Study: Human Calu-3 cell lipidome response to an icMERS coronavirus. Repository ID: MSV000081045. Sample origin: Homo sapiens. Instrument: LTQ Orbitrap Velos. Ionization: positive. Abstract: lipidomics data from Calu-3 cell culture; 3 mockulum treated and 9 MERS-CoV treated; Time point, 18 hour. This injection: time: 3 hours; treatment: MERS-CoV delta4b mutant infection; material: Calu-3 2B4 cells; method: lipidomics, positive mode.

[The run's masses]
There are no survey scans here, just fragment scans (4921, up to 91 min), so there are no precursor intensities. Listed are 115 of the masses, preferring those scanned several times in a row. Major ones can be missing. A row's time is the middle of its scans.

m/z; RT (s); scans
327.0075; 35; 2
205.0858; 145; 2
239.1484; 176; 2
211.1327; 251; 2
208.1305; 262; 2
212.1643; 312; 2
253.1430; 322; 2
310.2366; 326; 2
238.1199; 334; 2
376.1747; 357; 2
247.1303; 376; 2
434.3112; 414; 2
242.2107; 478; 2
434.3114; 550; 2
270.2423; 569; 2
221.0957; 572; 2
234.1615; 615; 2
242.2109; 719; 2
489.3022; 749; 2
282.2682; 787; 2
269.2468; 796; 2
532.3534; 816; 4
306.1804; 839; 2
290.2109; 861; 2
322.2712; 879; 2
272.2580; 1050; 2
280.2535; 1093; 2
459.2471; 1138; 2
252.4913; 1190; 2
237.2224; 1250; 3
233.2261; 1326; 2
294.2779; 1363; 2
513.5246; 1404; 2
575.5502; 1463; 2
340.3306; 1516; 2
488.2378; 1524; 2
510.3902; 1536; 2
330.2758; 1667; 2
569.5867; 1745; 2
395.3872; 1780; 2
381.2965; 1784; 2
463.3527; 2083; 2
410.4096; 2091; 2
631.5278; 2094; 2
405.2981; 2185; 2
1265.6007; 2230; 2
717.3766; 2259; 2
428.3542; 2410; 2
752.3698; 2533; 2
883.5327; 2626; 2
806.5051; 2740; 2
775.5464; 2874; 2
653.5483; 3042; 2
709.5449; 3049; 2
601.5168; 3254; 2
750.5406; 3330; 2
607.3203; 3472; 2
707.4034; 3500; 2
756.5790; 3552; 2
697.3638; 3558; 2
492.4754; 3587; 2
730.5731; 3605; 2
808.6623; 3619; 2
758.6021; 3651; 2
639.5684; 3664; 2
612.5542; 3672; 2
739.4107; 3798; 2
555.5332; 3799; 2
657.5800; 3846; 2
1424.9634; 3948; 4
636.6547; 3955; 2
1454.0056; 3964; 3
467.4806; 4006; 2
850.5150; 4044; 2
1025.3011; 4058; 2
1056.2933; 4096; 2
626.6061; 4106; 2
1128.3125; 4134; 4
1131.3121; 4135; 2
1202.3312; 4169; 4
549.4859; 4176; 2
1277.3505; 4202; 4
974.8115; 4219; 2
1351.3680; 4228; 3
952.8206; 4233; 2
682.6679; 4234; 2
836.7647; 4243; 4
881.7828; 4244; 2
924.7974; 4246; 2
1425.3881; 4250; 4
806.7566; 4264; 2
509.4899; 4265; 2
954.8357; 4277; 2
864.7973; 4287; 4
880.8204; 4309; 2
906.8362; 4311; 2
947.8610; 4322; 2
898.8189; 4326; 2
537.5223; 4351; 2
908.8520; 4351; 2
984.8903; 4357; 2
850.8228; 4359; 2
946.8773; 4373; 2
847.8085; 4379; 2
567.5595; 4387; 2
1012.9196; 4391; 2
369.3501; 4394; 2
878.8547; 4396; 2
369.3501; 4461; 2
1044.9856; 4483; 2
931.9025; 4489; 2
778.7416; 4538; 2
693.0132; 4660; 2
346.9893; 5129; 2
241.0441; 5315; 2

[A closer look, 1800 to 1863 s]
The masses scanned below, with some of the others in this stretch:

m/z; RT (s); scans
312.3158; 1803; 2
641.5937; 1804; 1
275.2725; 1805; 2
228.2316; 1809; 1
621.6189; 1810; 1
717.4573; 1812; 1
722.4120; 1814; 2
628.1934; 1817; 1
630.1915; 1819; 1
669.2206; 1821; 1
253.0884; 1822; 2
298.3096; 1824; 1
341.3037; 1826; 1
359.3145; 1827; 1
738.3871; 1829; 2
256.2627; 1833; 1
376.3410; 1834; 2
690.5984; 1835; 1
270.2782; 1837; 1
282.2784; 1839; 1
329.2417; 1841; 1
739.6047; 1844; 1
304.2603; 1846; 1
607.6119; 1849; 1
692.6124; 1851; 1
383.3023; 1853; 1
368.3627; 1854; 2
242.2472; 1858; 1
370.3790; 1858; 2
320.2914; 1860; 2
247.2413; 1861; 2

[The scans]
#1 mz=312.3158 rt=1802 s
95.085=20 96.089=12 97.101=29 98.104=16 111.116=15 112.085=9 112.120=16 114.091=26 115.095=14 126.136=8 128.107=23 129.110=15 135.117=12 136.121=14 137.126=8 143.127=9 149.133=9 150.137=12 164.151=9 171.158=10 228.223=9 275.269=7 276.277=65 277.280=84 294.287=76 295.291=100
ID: Mass differences fit NH3 to 295.291, H2O + NH3 to 277.280. By mass alone: 111.116 C8H15+, 97.101 C7H13+, 95.085 C7H11+. No confident formula. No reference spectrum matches.

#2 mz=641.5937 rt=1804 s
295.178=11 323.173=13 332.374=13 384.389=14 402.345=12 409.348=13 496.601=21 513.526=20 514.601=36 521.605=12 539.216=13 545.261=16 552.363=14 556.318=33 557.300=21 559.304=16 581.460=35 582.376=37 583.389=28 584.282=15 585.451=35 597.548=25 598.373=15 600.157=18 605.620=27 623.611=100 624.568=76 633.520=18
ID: Tentative composition C40H78N2NaO2+. This ion alone may not settle the call. Much of the strong signal is not assigned to this ion.

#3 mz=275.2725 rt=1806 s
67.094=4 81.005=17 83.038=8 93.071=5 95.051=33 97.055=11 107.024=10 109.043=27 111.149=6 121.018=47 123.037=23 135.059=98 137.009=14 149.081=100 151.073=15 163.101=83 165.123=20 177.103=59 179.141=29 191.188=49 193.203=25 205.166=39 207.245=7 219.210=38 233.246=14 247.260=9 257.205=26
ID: Ion formula C20H35+; adduct and structure open. A better scan would help confirm this. Much of the strong signal is not assigned to this ion.

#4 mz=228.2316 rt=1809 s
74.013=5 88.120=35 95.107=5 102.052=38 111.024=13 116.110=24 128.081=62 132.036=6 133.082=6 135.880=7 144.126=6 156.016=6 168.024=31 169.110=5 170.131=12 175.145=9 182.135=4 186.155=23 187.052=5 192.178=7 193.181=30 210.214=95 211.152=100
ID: Tentative composition C14H30NO+. A better scan would help confirm this. Much of the strong signal is not assigned to this ion.

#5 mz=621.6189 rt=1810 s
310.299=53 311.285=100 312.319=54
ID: Tentative composition C40H79N2O2+. What was isolated is the M+2 isotope of that ion.

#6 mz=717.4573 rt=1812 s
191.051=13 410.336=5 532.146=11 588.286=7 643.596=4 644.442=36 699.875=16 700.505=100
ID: Tentative composition C42H61N4O6+. A better scan would help confirm this. Much of the strong signal is not assigned to this ion.

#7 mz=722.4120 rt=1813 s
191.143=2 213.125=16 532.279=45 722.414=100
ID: Tentatively Antioxidant TH-1790, Cc1cc(C(C)(C)C)c(O)c(C)c1Cn1c(=O)n(Cc2c(C)cc(C(C)(C)C)c(O)c2C)c(=O)n(Cc2c(C)cc(C(C)(C)C)c(O)c2C)c1=O (C42H57N3O6, [M+Na]+). (p = 0.57). Likely class: Benzene and substituted derivatives.
Peak formulas, by exact mass:
722.414 = C42H57N3NaO6+ (precursor)
532.279 = C29H39N3NaO5+
213.125 = C13H18NaO+
191.143 = C13H19O+
Chance of each structure for C42H57N3O6 [M+Na]+:
Antioxidant TH-1790, Cc1cc(C(C)(C)C)c(O)c(C)c1Cn1c(=O)n(Cc2c(C)cc(C(C)(C)C)c(O)c2C)c(=O)n(Cc2c(C)cc(C(C)(C)C)c(O)c2C)c1=O 0.57
CCc1cc(Cn2c(=O)n(Cc3cc(CC)c(O)c(C(C)(C)C)c3)c(=O)n(Cc3cc(CC)c(O)c(C(C)(C)C)c3)c2=O)cc(C(C)(C)C)c1O 0.04
CC(C)c1cc(Cn2c(=O)n(Cc3cc(C(C)C)c(O)c(C(C)C)c3)c(=O)n(Cc3cc(C(C)C)c(O)c(C(C)C)c3)c2=O)cc(C(C)C)c1O 0.04
not listed 0.35

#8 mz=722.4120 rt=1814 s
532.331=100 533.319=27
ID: Tentatively Antioxidant TH-1790, Cc1cc(C(C)(C)C)c(O)c(C)c1Cn1c(=O)n(Cc2c(C)cc(C(C)(C)C)c(O)c2C)c(=O)n(Cc2c(C)cc(C(C)(C)C)c(O)c2C)c1=O (C42H57N3O6, [M+Na]+). (p = 0.53). Likely class: Benzene and substituted derivatives. A better scan would help confirm this.
Chance of each structure for C42H57N3O6 [M+Na]+:
Antioxidant TH-1790, Cc1cc(C(C)(C)C)c(O)c(C)c1Cn1c(=O)n(Cc2c(C)cc(C(C)(C)C)c(O)c2C)c(=O)n(Cc2c(C)cc(C(C)(C)C)c(O)c2C)c1=O 0.53
CCc1cc(Cn2c(=O)n(Cc3cc(CC)c(O)c(C(C)(C)C)c3)c(=O)n(Cc3cc(CC)c(O)c(C(C)(C)C)c3)c2=O)cc(C(C)(C)C)c1O 0.03
CC(C)c1cc(Cn2c(=O)n(Cc3cc(C(C)C)c(O)c(C(C)C)c3)c(=O)n(Cc3cc(C(C)C)c(O)c(C(C)C)c3)c2=O)cc(C(C)C)c1O 0.03
not listed 0.41

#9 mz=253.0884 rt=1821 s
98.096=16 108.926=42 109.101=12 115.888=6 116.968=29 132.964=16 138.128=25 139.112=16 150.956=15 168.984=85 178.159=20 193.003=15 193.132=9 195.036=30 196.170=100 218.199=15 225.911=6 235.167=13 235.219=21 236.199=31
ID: By mass alone: 139.112 C9H15O+, 109.101 C8H13+. No confident formula. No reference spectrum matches.

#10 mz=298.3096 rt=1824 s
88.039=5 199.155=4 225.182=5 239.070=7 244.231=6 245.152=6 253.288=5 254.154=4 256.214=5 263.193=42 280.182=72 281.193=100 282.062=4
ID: Tentative composition C19H40NO+.

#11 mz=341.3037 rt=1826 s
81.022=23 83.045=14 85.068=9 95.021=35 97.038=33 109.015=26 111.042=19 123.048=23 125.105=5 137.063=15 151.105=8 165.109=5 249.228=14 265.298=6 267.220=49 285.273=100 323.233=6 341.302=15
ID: Tentative composition C21H41O3+. A better scan would help confirm this. Much of the strong signal is not assigned to this ion.

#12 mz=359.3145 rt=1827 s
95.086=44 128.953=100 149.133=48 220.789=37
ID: Tentative composition C21H43O4+.

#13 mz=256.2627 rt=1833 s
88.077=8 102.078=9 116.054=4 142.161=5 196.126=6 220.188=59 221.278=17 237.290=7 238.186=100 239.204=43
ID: Tentative composition C16H34NO+. Much of the strong signal is not assigned to this ion.

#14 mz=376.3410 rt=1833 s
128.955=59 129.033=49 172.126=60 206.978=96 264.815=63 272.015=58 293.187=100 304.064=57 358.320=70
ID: Tentative composition C21H46NO4+. A better scan would help confirm this.

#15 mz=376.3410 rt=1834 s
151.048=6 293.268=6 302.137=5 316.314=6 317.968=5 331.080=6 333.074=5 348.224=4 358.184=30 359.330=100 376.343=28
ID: Tentative composition C21H46NO4+. A better scan would help confirm this. Much of the strong signal is not assigned to this ion.

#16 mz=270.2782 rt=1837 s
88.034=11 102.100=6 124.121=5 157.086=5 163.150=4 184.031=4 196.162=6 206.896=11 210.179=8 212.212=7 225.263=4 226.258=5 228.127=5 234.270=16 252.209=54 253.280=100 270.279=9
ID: Tentative composition C17H36NO+. A better scan would help confirm this. Much of the strong signal is not assigned to this ion.

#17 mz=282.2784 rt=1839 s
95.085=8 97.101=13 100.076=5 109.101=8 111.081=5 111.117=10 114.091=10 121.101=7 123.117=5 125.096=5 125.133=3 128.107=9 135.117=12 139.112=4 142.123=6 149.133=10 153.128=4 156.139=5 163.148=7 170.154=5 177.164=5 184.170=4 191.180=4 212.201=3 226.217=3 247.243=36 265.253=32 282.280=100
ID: A weak lead: FA 18:1 amide, C18H35NO, [M+H]+. (p = 0.61).
Peak formulas, by exact mass:
282.280 = C18H36NO+ (precursor)
265.253 = C18H33O+ (NH3 lost)
247.243 = C18H31+ (H2O + NH3 lost)
226.217 = C14H28NO+ (C4H8 lost)
212.201 = C13H26NO+ (C5H10 lost)
184.170 = C11H22NO+ (C7H14 lost)
170.154 = C10H20NO+
156.139 = C9H18NO+
153.128 = C10H17O+
149.133 = C11H17+
142.123 = C8H16NO+
139.112 = C9H15O+
135.117 = C10H15+
128.107 = C7H14NO+
125.133 = C9H17+
125.096 = C8H13O+
123.117 = C9H15+
121.101 = C9H13+
114.091 = C6H12NO+
111.117 = C8H15+
111.081 = C7H11O+
109.101 = C8H13+
100.076 = C5H10NO+
97.101 = C7H13+
95.085 = C7H11+

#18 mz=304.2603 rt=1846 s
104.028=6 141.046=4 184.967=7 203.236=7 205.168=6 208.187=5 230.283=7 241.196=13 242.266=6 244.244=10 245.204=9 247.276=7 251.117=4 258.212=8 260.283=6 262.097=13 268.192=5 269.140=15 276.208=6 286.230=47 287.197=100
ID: Tentative composition C18H35NNaO+. This ion alone may not settle the call. Much of the strong signal is not assigned to this ion.

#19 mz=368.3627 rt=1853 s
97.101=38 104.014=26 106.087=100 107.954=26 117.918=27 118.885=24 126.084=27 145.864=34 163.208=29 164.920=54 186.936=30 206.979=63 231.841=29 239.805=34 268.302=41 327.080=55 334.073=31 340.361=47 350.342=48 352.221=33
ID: By mass alone: 106.087 C4H12NO2+, 97.101 C7H13+. No confident formula. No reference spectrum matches.

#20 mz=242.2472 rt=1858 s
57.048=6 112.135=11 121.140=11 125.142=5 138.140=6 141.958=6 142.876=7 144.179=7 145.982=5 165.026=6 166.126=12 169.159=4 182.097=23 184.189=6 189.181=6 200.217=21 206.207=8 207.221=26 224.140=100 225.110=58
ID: Tentative composition C15H32NO+. A better scan would help confirm this. Much of the strong signal is not assigned to this ion.

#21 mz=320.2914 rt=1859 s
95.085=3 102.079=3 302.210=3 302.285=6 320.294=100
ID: Tentative composition C19H39NNaO+. This ion alone may not settle the call.

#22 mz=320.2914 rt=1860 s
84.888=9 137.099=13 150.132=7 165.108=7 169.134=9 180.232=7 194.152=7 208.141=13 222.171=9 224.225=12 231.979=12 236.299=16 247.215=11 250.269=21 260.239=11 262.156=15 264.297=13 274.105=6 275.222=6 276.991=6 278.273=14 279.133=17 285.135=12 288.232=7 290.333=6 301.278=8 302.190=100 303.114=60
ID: Tentative composition C19H39NNaO+. This ion alone may not settle the call. Much of the strong signal is not assigned to this ion.

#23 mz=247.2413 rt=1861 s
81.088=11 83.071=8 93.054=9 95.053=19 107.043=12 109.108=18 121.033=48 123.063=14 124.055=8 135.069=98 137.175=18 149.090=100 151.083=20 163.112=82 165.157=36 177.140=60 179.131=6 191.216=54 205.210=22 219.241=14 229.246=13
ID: Ion formula C18H31+; adduct and structure open. A better scan would help confirm this. Much of the strong signal is not assigned to this ion.

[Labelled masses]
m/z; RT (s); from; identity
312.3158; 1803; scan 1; unknown
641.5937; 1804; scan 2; tentatively C40H78N2NaO2+ (the spectrum may be mixed)
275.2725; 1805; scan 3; probably C20H35+ (the spectrum may be mixed)
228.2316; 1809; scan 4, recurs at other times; tentatively C14H30NO+ (the spectrum may be mixed) (perhaps background, or a peak's tail)
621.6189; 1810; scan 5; perhaps an isotope peak of C40H79N2O2+
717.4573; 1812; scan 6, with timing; probably [M+NH4]+ of the molecule that gives 722.4120 (tentatively Antioxidant TH-1790), usually a lab contaminant
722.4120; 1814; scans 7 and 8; tentatively Antioxidant TH-1790, C42H57N3O6 [M+Na]+, usually a lab contaminant
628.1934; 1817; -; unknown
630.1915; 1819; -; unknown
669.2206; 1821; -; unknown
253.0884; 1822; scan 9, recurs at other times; unknown (perhaps background, or a peak's tail)
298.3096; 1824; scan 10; tentatively C19H40NO+
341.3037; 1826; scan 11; tentatively C21H41O3+ (the spectrum may be mixed)
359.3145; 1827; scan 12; tentatively C21H43O4+
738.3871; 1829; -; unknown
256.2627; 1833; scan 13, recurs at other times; tentatively C16H34NO+ (the spectrum may be mixed) (perhaps background, or a peak's tail)
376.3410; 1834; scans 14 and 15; tentatively C21H46NO4+
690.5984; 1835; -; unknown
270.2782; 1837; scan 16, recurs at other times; tentatively C17H36NO+ (the spectrum may be mixed) (perhaps background, or a peak's tail)
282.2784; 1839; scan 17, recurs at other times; tentatively FA 18:1 amide, C18H35NO [M+H]+, usually a lab contaminant (perhaps background, or a peak's tail)
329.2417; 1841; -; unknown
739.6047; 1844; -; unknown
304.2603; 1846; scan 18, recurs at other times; tentatively C18H35NNaO+ (the spectrum may be mixed) (perhaps background, or a peak's tail)
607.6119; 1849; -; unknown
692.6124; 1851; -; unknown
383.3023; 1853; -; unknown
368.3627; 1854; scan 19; unknown
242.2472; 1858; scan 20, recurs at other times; tentatively C15H32NO+ (the spectrum may be mixed) (perhaps background, or a peak's tail)
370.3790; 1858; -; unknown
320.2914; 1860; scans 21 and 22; tentatively C19H39NNaO+
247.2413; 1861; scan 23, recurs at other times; probably C18H31+ (the spectrum may be mixed) (perhaps background, or a peak's tail)

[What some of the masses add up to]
- At 1814 s, 2 masses probably come from one molecule, tentatively Antioxidant TH-1790 (C42H57N3O6), usually a lab contaminant: 722.4120 [M+Na]+ and 717.4573 [M+NH4]+.